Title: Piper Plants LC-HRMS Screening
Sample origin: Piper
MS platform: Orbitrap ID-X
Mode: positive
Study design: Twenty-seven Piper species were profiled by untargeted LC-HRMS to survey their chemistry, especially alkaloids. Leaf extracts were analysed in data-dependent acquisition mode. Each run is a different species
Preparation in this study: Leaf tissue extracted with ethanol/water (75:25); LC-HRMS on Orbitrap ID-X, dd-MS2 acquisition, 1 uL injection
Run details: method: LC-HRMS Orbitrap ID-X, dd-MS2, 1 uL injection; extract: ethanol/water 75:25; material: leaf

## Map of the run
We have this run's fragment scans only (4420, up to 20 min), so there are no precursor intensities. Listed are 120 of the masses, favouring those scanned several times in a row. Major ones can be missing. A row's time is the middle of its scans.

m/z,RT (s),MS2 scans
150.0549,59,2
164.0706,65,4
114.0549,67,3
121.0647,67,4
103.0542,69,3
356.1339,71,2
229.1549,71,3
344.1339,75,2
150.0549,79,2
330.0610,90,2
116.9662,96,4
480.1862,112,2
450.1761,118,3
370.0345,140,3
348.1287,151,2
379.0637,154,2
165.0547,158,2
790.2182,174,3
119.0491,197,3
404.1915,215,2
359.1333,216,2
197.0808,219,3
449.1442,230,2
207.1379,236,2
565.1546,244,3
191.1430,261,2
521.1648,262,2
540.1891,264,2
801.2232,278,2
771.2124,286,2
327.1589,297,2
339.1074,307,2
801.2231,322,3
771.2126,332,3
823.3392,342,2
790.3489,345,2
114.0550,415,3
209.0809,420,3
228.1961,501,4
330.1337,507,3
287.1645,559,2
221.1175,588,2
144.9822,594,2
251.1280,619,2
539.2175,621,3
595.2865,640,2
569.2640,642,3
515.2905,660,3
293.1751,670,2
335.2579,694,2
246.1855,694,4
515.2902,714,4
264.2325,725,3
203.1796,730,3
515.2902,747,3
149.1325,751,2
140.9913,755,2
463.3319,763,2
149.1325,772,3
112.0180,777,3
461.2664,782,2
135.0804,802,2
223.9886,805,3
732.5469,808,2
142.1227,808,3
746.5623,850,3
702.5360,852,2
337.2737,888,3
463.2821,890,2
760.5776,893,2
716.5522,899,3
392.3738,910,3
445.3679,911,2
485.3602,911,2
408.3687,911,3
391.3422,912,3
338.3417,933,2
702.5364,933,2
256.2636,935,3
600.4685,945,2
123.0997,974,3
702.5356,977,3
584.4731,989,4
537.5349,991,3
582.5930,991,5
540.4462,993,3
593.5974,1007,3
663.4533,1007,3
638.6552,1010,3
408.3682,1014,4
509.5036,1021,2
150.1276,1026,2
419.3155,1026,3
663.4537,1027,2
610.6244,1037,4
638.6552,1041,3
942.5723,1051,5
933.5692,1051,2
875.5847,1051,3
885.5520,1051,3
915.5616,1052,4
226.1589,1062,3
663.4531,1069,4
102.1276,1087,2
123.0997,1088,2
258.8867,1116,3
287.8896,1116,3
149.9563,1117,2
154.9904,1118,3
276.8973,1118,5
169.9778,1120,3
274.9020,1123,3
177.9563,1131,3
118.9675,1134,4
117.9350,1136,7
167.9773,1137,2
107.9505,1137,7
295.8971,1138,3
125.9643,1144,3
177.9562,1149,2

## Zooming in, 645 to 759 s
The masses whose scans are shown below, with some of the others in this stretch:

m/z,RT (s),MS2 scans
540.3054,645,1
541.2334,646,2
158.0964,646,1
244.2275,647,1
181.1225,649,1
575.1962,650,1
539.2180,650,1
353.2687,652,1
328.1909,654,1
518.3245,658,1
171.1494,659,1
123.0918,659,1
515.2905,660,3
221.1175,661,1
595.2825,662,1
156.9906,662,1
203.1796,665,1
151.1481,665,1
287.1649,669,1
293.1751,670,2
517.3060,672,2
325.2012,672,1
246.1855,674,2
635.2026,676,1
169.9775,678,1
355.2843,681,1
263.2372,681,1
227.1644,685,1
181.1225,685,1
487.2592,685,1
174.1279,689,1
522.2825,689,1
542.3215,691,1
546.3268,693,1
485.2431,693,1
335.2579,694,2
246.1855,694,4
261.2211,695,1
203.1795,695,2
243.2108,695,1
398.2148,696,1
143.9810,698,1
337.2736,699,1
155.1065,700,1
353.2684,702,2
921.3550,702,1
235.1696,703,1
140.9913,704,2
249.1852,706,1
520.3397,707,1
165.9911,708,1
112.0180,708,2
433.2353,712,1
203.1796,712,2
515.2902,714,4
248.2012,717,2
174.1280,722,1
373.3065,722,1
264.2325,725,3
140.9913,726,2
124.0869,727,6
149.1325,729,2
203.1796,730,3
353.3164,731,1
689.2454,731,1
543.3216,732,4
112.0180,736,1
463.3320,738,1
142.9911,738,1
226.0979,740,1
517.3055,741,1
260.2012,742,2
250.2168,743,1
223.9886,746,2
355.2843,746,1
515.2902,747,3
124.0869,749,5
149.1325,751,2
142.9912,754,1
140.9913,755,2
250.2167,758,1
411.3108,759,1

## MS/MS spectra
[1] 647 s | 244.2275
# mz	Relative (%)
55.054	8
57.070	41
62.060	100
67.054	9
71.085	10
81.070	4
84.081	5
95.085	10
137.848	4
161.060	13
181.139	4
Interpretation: [M+H]+ of NAE 12:0, C14H29NO2 (rule-based lipid annotation).
Fragment ions:
  95.085 = C7H11+
  84.081 = C5H10N+ (C9H20O2 lost)
  81.070 = C6H9+
  71.085 = C5H11+ (C9H19NO2 lost)
  67.054 = C5H7+
  62.060 = C2H8NO+ (C12H22O lost)
  57.070 = C4H9+ (C10H21NO2 lost)
  55.054 = C4H7+ (C10H23NO2 lost)

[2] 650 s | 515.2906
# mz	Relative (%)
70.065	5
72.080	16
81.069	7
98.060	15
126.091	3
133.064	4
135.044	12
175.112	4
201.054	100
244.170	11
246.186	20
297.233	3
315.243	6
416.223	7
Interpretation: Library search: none. Ranked ion formulas (unconfirmed): C32H39N2O4+ 0.58. Assuming C32H39N2O4+: assigned ions: 315.243 C20H31N2O+, 246.186 C16H24NO+, 244.170 C16H22NO+, 201.054 C12H9O3+, 175.112 C12H15O+, 135.044 C8H7O2+, 133.064 C9H9O+, 98.060 C5H8NO+, 81.069 C6H9+, 72.080 C4H10N+, 70.065 C4H8N+.

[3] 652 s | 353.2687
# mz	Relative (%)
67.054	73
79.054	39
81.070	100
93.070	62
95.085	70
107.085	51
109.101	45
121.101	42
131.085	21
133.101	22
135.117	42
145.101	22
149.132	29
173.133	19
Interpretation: Lipid MG 18:3 (C21H36O4, [M+H]+); chains and positions are not fixed. Estimated probability 0.93.
Fragment ions:
  173.133 = C13H17+
  149.132 = C11H17+
  145.101 = C11H13+
  135.117 = C10H15+
  133.101 = C10H13+
  131.085 = C10H11+
  121.101 = C9H13+
  109.101 = C8H13+
  107.085 = C8H11+
  95.085 = C7H11+
  93.070 = C7H9+
  81.070 = C6H9+
  79.054 = C6H7+
  67.054 = C5H7+

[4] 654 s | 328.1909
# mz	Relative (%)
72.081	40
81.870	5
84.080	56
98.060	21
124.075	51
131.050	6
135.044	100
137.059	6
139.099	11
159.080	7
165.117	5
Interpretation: Ion formula C20H26NO3+; adduct and structure open. Estimated probability 1.00. Class: Benzodioxoles.
Fragment ions:
  159.080 = C11H11O+ (C9H15NO2 lost)
  137.059 = C8H9O2+ (C12H17NO lost)
  135.044 = C8H7O2+ (C12H19NO lost)
  124.075 = C7H10NO+
  98.060 = C5H8NO+
  84.080 = C5H10N+
  72.081 = C4H10N+

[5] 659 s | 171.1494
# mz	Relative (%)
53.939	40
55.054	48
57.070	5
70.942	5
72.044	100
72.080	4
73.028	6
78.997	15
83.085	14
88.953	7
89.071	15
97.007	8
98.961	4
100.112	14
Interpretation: C9H19N2O+; most likely C9H18N2O as [M+H]+. No structure assigned. Estimated probability 0.93.
Fragment ions:
  100.112 = C6H14N+ (C3H5NO lost)
  89.071 = C3H9N2O+ (C6H10 lost)
  83.085 = C6H11+ (C3H8N2O lost)
  72.044 = C3H6NO+ (C6H13N lost)
  57.070 = C4H9+ (C5H10N2O lost)
  55.054 = C4H7+ (C5H12N2O lost)
Candidates for C9H18N2O [M+H]+, with the chance of each:
  3-Cyclohexyl-1,1-dimethylurea, CN(C)C(=O)NC1CCCCC1, p=0.25
  something else, p=0.75

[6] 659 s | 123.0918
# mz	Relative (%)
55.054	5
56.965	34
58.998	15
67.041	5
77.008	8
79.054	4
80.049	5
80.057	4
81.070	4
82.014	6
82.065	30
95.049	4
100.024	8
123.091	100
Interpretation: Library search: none. No confident formula. Small ions: 82.065 C5H8N+, 81.070 C6H9+, 80.049 C5H6N+, 79.054 C6H7+, 55.054 C4H7+.

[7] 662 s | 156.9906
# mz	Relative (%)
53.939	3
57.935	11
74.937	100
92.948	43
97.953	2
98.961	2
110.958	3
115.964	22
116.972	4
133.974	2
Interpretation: Reads as inorganic or metal-containing ion. Estimated probability 0.80.

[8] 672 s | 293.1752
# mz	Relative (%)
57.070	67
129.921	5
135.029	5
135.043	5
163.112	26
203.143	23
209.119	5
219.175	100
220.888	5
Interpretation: C17H25O4+; most likely C17H24O4 as [M+H]+. No structure assigned. Estimated probability 0.98.
Fragment ions:
  219.175 = C15H23O+ (C2H2O3 lost)
  203.143 = C14H19O+ (C3H6O3 lost)
  163.112 = C11H15O+ (C6H10O3 lost)
  135.043 = C8H7O2+ (C9H18O2 lost)
  57.070 = C4H9+
Candidates for C17H24O4 [M+H]+, with the chance of each:
  3-(3,5-ditert-butyl-4-hydroxyphenyl)-2-oxopropanoic acid, CC(C)(C)c1cc(CC(=O)C(=O)O)cc(C(C)(C)C)c1O, p=0.48
  something else, p=0.52

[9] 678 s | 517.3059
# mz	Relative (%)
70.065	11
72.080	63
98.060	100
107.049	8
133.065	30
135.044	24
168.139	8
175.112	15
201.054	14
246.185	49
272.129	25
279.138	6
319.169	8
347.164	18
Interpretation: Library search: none. Ranked ion formulas (unconfirmed): C32H41N2O4+ 0.52. Assuming C32H41N2O4+: fragments: 347.164 C23H23O3+, 319.169 C22H23O2+, 279.138 C19H19O2+, 246.185 C16H24NO+, 201.054 C12H9O3+, 175.112 C12H15O+, 168.139 C10H18NO+, 135.044 C8H7O2+, 133.065 C9H9O+, 107.049 C7H7O+, 98.060 C5H8NO+, 72.080 C4H10N+, 70.065 C4H8N+.

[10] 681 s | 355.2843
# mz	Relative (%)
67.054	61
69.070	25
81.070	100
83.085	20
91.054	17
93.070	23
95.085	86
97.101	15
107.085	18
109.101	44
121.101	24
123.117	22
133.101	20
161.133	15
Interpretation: C21H39O4+; most likely C21H38O4 as [M+H]+. No structure assigned. Estimated probability 0.94.
Fragment ions:
  161.133 = C12H17+
  133.101 = C10H13+
  123.117 = C9H15+
  121.101 = C9H13+
  109.101 = C8H13+
  107.085 = C8H11+
  97.101 = C7H13+
  95.085 = C7H11+
  93.070 = C7H9+
  91.054 = C7H7+
  83.085 = C6H11+
  81.070 = C6H9+
  69.070 = C5H9+
  67.054 = C5H7+

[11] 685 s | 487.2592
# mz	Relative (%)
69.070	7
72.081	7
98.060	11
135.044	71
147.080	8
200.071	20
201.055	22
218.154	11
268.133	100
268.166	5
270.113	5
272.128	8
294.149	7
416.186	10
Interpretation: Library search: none. Ranked ion formulas (unconfirmed): C30H35N2O4+ 0.52. If right, neutral C30H34N2O4, [M+H]+. Assuming C30H35N2O4+: fragments: 416.186 C26H26NO4+, 294.149 C19H20NO2+, 272.128 C16H18NO3+, 270.113 C16H16NO3+, 268.133 C17H18NO2+, 218.154 C14H20NO+, 201.055 C12H9O3+, 200.071 C12H10NO2+, 147.080 C10H11O+, 135.044 C8H7O2+, 98.060 C5H8NO+, 72.081 C4H10N+, 69.070 C5H9+.

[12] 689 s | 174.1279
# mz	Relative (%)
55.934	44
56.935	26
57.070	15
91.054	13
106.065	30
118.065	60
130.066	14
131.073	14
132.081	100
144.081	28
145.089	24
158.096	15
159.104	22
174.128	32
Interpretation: C12H16N+; most likely C12H15N as [M+H]+. No structure assigned. Estimated probability 0.79.
Fragment ions:
  174.128 = precursor
  159.104 = C11H13N+•
  158.096 = C11H12N+ (CH4 lost)
  145.089 = C10H11N+•
  144.081 = C10H10N+ (C2H6 lost)
  132.081 = C9H10N+ (C3H6 lost)
  131.073 = C9H9N+•
  130.066 = C9H8N+ (C3H8 lost)
  118.065 = C8H8N+ (C4H8 lost)
  106.065 = C7H8N+ (C5H8 lost)
  91.054 = C7H7+ (C5H9N lost)
  57.070 = C4H9+ (C8H7N lost)
Candidates for C12H15N [M+H]+, with the chance of each:
  2,2,4-Trimethyl-1,2-dihydroquinoline, CC1=CC(C)(C)Nc2ccccc21, p=0.45
  2,2,3-trimethyl-1H-quinoline, CC1=Cc2ccccc2NC1(C)C, p=0.06
  something else, p=0.49

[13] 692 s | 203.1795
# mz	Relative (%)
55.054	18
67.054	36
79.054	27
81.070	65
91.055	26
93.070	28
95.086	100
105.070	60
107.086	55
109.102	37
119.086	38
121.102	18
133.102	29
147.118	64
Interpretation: Ion formula C15H23+; adduct and structure open. Estimated probability 1.00.
Fragment ions:
  119.086 = C9H11+ (C6H12 lost)
  109.102 = C8H13+ (C7H10 lost)
  107.086 = C8H11+ (C7H12 lost)
  105.070 = C8H9+ (C7H14 lost)
  95.086 = C7H11+ (C8H12 lost)
  93.070 = C7H9+ (C8H14 lost)
  91.055 = C7H7+ (C8H16 lost)
  81.070 = C6H9+ (C9H14 lost)
  79.054 = C6H7+ (C9H16 lost)
  67.054 = C5H7+ (C10H16 lost)
  55.054 = C4H7+ (C11H16 lost)

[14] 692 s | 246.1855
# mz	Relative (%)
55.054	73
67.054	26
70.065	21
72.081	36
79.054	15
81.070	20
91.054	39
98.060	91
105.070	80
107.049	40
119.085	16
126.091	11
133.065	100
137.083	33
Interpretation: Ion formula C16H24NO+; adduct and structure open. Estimated probability 0.99. Class: Pyrrolidines.
Fragment ions:
  137.083 = C8H11NO+•
  133.065 = C9H9O+ (C7H15N lost)
  126.091 = C7H12NO+ (C9H12 lost)
  119.085 = C9H11+ (C7H13NO lost)
  107.049 = C7H7O+ (C9H17N lost)
  105.070 = C8H9+ (C8H15NO lost)
  98.060 = C5H8NO+ (C11H16 lost)
  91.054 = C7H7+ (C9H17NO lost)
  81.070 = C6H9+ (C10H15NO lost)
  79.054 = C6H7+ (C10H17NO lost)
  72.081 = C4H10N+ (C12H14O lost)
  70.065 = C4H8N+ (C12H16O lost)
  67.054 = C5H7+ (C11H17NO lost)
  55.054 = C4H7+ (C12H17NO lost)

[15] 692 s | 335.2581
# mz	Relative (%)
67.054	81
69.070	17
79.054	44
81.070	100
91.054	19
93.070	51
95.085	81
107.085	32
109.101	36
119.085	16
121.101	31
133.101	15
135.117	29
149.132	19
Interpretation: Ion formula C21H35O3+; adduct and structure open. Estimated probability 1.00.
Fragment ions:
  149.132 = C11H17+ (C10H18O3 lost)
  135.117 = C10H15+
  133.101 = C10H13+
  121.101 = C9H13+
  119.085 = C9H11+
  109.101 = C8H13+
  107.085 = C8H11+
  95.085 = C7H11+
  93.070 = C7H9+
  91.054 = C7H7+
  81.070 = C6H9+
  79.054 = C6H7+
  69.070 = C5H9+
  67.054 = C5H7+

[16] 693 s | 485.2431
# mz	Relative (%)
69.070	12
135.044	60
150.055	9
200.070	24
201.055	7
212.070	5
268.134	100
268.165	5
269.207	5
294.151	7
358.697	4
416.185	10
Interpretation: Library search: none. Ranked ion formulas (unconfirmed): C30H33N2O4+ 0.55; C22H37N4O6S+ 0.16. If right, neutral C30H32N2O4, [M+H]+. Assuming C30H33N2O4+: assigned product ions: 416.185 C26H26NO4+, 268.134 C17H18NO2+, 212.070 C13H10NO2+, 201.055 C12H9O3+, 200.070 C12H10NO2+, 150.055 C8H8NO2+, 135.044 C8H7O2+, 69.070 C5H9+.

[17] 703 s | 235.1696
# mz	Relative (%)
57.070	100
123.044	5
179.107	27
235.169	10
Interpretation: [M+H]+ of C15H22O2; a weak lead is 3,5-Ditert-butyl-4-hydroxybenzaldehyde, CC(C)(C)c1cc(C=O)cc(C(C)(C)C)c1O or something close to it. Estimated probability 0.68.
Fragment ions:
  235.169 = precursor
  179.107 = C11H15O2+ (C4H8 lost)
  123.044 = C7H7O2+ (C8H16 lost)
  57.070 = C4H9+ (C11H14O2 lost)
Candidates for C15H22O2 [M+H]+, with the chance of each:
  3,5-Ditert-butyl-4-hydroxybenzaldehyde, CC(C)(C)c1cc(C=O)cc(C(C)(C)C)c1O, p=0.46
  3,5-Di-tert-butylsalicylaldehyde, CC(C)(C)c1cc(C=O)c(O)c(C(C)(C)C)c1, p=0.06
  something else, p=0.48

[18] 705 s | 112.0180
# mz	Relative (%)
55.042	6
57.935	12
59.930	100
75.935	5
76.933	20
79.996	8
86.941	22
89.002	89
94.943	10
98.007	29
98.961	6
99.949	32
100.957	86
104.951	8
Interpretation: Reads as inorganic or metal-containing ion. Estimated probability 0.80.

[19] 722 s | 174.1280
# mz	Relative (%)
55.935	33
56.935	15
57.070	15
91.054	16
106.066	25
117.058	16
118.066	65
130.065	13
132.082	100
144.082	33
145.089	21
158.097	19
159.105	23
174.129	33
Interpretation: Ion formula C12H16N+; adduct and structure open. A better scan would help confirm this.

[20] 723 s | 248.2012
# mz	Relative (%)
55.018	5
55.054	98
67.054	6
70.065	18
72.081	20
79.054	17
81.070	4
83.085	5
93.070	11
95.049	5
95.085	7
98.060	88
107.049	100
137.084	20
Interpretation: C16H26NO+; most likely C16H25NO as [M+H]+. No structure assigned. Estimated probability 0.96.
Fragment ions:
  137.084 = C8H11NO+•
  107.049 = C7H7O+ (C9H19N lost)
  98.060 = C5H8NO+ (C11H18 lost)
  95.085 = C7H11+ (C9H15NO lost)
  95.049 = C6H7O+ (C10H19N lost)
  93.070 = C7H9+ (C9H17NO lost)
  83.085 = C6H11+ (C10H15NO lost)
  81.070 = C6H9+ (C10H17NO lost)
  79.054 = C6H7+ (C10H19NO lost)
  72.081 = C4H10N+ (C12H16O lost)
  70.065 = C4H8N+ (C12H18O lost)
  67.054 = C5H7+ (C11H19NO lost)
  55.054 = C4H7+ (C12H19NO lost)
  55.018 = C3H3O+ (C13H23N lost)

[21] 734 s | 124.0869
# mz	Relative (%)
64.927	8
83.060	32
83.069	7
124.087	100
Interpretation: Ion formula C6H10N3+; adduct and structure open. Estimated probability 0.99.
Fragment ions:
  124.087 = precursor
  83.060 = C4H7N2+ (C2H3N lost)

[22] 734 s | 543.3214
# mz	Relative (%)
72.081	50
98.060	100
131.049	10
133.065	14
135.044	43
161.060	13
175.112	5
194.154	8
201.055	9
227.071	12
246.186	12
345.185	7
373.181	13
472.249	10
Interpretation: Best ion formula, uncertain: C34H43N2O4+. Estimated probability 0.59.
Fragment ions:
  472.249 = C30H34NO4+ (C4H9N lost)
  345.185 = C24H25O2+ (C10H18N2O2 lost)
  246.186 = C16H24NO+
  227.071 = C14H11O3+
  201.055 = C12H9O3+
  194.154 = C12H20NO+
  161.060 = C10H9O2+
  135.044 = C8H7O2+
  133.065 = C9H9O+
  131.049 = C9H7O+
  98.060 = C5H8NO+
  72.081 = C4H10N+

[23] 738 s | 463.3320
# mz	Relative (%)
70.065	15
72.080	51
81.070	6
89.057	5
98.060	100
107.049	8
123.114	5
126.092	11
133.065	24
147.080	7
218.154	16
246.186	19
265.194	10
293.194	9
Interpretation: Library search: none. Ranked ion formulas (unconfirmed): C30H43N2O2+ 0.77. If right, neutral C30H42N2O2, [M+H]+. Assuming C30H43N2O2+: assigned product ions: 265.194 C20H25+, 218.154 C14H20NO+, 147.080 C10H11O+, 133.065 C9H9O+, 126.092 C7H12NO+, 107.049 C7H7O+, 98.060 C5H8NO+, 81.070 C6H9+, 72.080 C4H10N+, 70.065 C4H8N+.

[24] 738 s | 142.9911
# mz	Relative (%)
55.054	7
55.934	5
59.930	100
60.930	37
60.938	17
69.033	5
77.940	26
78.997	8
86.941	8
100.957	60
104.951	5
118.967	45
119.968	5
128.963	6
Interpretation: Reads as inorganic or metal-containing ion. Estimated probability 0.80.

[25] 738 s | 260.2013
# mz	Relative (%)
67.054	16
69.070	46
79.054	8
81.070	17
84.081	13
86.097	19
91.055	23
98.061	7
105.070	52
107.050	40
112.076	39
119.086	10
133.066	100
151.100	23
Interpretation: Tentatively the lipid FA 12:4 amide of piperidine (C17H25NO, [M+H]+). Estimated probability 0.77.
Fragment ions:
  133.066 = C9H9O+ (C8H17N lost)
  119.086 = C9H11+ (C8H15NO lost)
  112.076 = C6H10NO+ (C11H16 lost)
  107.050 = C7H7O+ (C10H19N lost)
  105.070 = C8H9+ (C9H17NO lost)
  98.061 = C5H8NO+ (C12H18 lost)
  91.055 = C7H7+ (C10H19NO lost)
  86.097 = C5H12N+ (C12H14O lost)
  84.081 = C5H10N+ (C12H16O lost)
  81.070 = C6H9+ (C11H17NO lost)
  79.054 = C6H7+ (C11H19NO lost)
  69.070 = C5H9+ (C12H17NO lost)
  67.054 = C5H7+ (C12H19NO lost)

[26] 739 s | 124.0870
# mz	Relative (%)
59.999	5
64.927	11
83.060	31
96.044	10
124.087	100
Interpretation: Ion formula C6H10N3+; adduct and structure open. Estimated probability 0.98.
Fragment ions:
  124.087 = precursor
  83.060 = C4H7N2+ (C2H3N lost)

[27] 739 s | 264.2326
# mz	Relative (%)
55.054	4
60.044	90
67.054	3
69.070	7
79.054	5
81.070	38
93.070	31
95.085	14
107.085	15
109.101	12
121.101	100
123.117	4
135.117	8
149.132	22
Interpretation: Ion formula C17H30NO+; adduct and structure open. Estimated probability 1.00. Class: Prenol lipids.
Fragment ions:
  149.132 = C11H17+ (C6H13NO lost)
  135.117 = C10H15+ (C7H15NO lost)
  123.117 = C9H15+ (C8H15NO lost)
  121.101 = C9H13+ (C8H17NO lost)
  109.101 = C8H13+ (C9H17NO lost)
  107.085 = C8H11+ (C9H19NO lost)
  95.085 = C7H11+ (C10H19NO lost)
  93.070 = C7H9+ (C10H21NO lost)
  81.070 = C6H9+ (C11H21NO lost)
  79.054 = C6H7+ (C11H23NO lost)
  69.070 = C5H9+ (C12H21NO lost)
  60.044 = C2H6NO+
Candidates for C17H29NO [M+H]+, with the chance of each:
  CC(=O)NC1(C)CCC(C(C)=CC=CC(C)C)CC1, p=0.16
  CC(=O)NC(C)(CCC=C(C)C)C1CC=C(C)CC1 (in silico), p=0.06
  CC(=O)NC12CCCC(C)(CCC3C1CC3(C)C)C2, p=0.04
  something else, p=0.74

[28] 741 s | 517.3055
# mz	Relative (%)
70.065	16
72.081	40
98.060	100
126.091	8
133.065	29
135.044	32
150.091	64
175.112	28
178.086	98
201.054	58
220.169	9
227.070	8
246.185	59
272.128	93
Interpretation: Best ion formula, uncertain: C32H41N2O4+. Estimated probability 0.59.
Fragment ions:
  272.128 = C16H18NO3+
  246.185 = C16H24NO+
  227.070 = C14H11O3+
  220.169 = C14H22NO+
  201.054 = C12H9O3+
  178.086 = C10H12NO2+
  175.112 = C12H15O+
  150.091 = C9H12NO+
  135.044 = C8H7O2+
  133.065 = C9H9O+
  126.091 = C7H12NO+
  98.060 = C5H8NO+
  72.081 = C4H10N+
  70.065 = C4H8N+

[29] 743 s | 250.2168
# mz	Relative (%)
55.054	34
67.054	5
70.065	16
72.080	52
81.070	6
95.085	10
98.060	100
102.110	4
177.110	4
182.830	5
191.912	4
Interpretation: C16H28NO+; most likely C16H27NO as [M+H]+. No structure assigned. Estimated probability 0.72.
Fragment ions:
  98.060 = C5H8NO+ (C11H20 lost)
  95.085 = C7H11+ (C9H17NO lost)
  81.070 = C6H9+ (C10H19NO lost)
  72.080 = C4H10N+ (C12H18O lost)
  70.065 = C4H8N+ (C12H20O lost)
  67.054 = C5H7+ (C11H21NO lost)
  55.054 = C4H7+ (C12H21NO lost)

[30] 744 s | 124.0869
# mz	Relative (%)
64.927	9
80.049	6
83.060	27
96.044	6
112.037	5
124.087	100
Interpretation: Ion formula C6H10N3+; adduct and structure open. Estimated probability 0.99.
Fragment ions:
  124.087 = precursor
  83.060 = C4H7N2+ (C2H3N lost)
  80.049 = C5H6N+ (CH4N2 lost)

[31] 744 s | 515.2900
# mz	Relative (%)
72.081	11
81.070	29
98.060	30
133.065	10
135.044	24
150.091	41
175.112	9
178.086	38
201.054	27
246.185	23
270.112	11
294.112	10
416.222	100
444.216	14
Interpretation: Best ion formula, uncertain: C32H39N2O4+. Estimated probability 0.70.
Fragment ions:
  444.216 = C28H30NO4+ (C4H9N lost)
  416.222 = C27H30NO3+ (C5H9NO lost)
  294.112 = C18H16NO3+
  270.112 = C16H16NO3+
  246.185 = C16H24NO+
  201.054 = C12H9O3+
  178.086 = C10H12NO2+
  175.112 = C12H15O+
  150.091 = C9H12NO+
  135.044 = C8H7O2+
  133.065 = C9H9O+
  98.060 = C5H8NO+
  81.070 = C6H9+
  72.081 = C4H10N+

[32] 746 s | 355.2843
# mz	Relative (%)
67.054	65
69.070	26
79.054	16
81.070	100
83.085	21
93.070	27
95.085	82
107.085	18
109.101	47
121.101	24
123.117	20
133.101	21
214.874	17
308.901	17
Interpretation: C21H39O4+; most likely C21H38O4 as [M+H]+. No structure assigned. Estimated probability 0.93.
Fragment ions:
  133.101 = C10H13+
  123.117 = C9H15+
  121.101 = C9H13+
  109.101 = C8H13+
  107.085 = C8H11+
  95.085 = C7H11+
  93.070 = C7H9+
  83.085 = C6H11+
  81.070 = C6H9+
  79.054 = C6H7+
  69.070 = C5H9+
  67.054 = C5H7+

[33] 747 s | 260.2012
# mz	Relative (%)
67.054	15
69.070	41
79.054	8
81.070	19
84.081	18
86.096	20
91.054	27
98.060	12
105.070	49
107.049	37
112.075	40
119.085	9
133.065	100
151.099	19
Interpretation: Ion formula C17H26NO+; adduct and structure open. Estimated probability 0.99. Class: Piperidines.
Fragment ions:
  151.099 = C9H13NO+•
  133.065 = C9H9O+ (C8H17N lost)
  119.085 = C9H11+ (C8H15NO lost)
  112.075 = C6H10NO+ (C11H16 lost)
  107.049 = C7H7O+ (C10H19N lost)
  105.070 = C8H9+ (C9H17NO lost)
  98.060 = C5H8NO+ (C12H18 lost)
  91.054 = C7H7+ (C10H19NO lost)
  86.096 = C5H12N+ (C12H14O lost)
  84.081 = C5H10N+ (C12H16O lost)
  81.070 = C6H9+ (C11H17NO lost)
  79.054 = C6H7+ (C11H19NO lost)
  69.070 = C5H9+ (C12H17NO lost)
  67.054 = C5H7+ (C12H19NO lost)

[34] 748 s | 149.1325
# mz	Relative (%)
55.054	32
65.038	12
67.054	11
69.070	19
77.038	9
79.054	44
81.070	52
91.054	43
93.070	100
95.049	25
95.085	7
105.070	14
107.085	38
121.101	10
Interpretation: Ion formula C11H17+; adduct and structure open. Estimated probability 1.00.
Fragment ions:
  121.101 = C9H13+ (C2H4 lost)
  107.085 = C8H11+ (C3H6 lost)
  105.070 = C8H9+ (C3H8 lost)
  95.085 = C7H11+ (C4H6 lost)
  93.070 = C7H9+ (C4H8 lost)
  91.054 = C7H7+ (C4H10 lost)
  81.070 = C6H9+ (C5H8 lost)
  79.054 = C6H7+ (C5H10 lost)
  77.038 = C6H5+ (C5H12 lost)
  69.070 = C5H9+ (C6H8 lost)
  67.054 = C5H7+ (C6H10 lost)
  65.038 = C5H5+ (C6H12 lost)
  55.054 = C4H7+ (C7H10 lost)

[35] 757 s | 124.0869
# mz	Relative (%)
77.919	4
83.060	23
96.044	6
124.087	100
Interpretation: Ion formula C6H10N3+; adduct and structure open. Estimated probability 0.99.
Fragment ions:
  124.087 = precursor
  83.060 = C4H7N2+ (C2H3N lost)

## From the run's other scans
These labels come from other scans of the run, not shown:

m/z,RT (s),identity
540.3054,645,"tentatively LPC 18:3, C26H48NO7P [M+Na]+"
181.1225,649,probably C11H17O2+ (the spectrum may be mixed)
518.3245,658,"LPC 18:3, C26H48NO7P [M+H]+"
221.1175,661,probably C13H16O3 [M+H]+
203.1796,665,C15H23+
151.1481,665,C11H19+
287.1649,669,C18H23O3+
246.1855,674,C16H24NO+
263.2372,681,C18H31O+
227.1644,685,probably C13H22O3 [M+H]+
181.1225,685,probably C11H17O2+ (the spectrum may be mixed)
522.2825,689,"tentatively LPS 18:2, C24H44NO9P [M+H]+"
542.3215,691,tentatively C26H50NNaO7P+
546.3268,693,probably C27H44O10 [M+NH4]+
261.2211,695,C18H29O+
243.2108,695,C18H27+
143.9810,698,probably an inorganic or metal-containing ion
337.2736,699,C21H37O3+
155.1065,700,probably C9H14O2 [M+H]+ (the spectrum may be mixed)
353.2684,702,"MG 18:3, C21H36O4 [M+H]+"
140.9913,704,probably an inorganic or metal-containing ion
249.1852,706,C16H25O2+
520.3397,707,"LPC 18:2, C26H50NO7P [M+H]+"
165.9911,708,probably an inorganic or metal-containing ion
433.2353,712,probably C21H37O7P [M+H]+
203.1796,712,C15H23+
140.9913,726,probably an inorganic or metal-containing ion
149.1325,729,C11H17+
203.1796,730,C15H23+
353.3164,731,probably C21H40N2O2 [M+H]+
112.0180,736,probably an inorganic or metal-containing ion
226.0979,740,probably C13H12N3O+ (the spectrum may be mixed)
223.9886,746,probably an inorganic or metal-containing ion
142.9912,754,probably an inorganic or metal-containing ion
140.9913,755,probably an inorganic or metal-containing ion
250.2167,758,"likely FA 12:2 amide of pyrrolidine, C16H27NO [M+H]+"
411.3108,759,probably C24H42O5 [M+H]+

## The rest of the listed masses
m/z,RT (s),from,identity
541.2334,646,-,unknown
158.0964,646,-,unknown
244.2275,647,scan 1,"NAE 12:0, C14H29NO2 [M+H]+"
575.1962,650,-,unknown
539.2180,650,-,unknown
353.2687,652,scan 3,"MG 18:3, C21H36O4 [M+H]+"
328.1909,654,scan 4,C20H26NO3+
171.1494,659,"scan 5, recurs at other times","probably C9H18N2O [M+H]+ (perhaps background, or a peak's tail)"
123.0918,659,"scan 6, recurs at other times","unknown (perhaps background, or a peak's tail)"
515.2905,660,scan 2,unknown
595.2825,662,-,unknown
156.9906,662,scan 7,probably an inorganic or metal-containing ion
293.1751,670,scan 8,probably C17H24O4 [M+H]+
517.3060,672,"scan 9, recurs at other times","unknown (perhaps background, or a peak's tail)"
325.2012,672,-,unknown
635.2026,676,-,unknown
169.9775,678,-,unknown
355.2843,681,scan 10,probably C21H38O4 [M+H]+
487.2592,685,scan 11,unknown
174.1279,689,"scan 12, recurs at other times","probably C12H15N [M+H]+ (perhaps background, or a peak's tail)"
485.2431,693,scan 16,unknown
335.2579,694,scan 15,C21H35O3+
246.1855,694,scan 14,C16H24NO+
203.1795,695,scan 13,C15H23+
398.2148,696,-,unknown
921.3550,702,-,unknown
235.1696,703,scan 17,"tentatively 3,5-Ditert-butyl-4-hydroxybenzaldehyde or an isomer, C15H22O2 [M+H]+, usually a lab contaminant"
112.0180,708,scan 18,probably an inorganic or metal-containing ion
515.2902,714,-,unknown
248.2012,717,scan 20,probably C16H25NO [M+H]+
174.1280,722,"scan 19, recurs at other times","probably C12H16N+ (perhaps background, or a peak's tail)"
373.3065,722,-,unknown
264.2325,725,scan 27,C17H30NO+
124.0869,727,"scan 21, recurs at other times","C6H10N3+ (perhaps background, or a peak's tail)"
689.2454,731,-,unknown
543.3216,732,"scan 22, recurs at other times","tentatively C34H43N2O4+ (perhaps background, or a peak's tail)"
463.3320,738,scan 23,unknown
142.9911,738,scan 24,probably an inorganic or metal-containing ion
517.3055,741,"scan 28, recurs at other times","tentatively C32H41N2O4+ (perhaps background, or a peak's tail)"
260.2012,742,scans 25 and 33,"tentatively FA 12:4 amide of piperidine, C17H25NO [M+H]+"
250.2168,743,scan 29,probably C16H27NO [M+H]+
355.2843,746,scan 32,probably C21H38O4 [M+H]+
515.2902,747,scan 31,tentatively C32H39N2O4+
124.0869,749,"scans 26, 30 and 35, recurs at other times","C6H10N3+ (perhaps background, or a peak's tail)"
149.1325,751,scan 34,C11H17+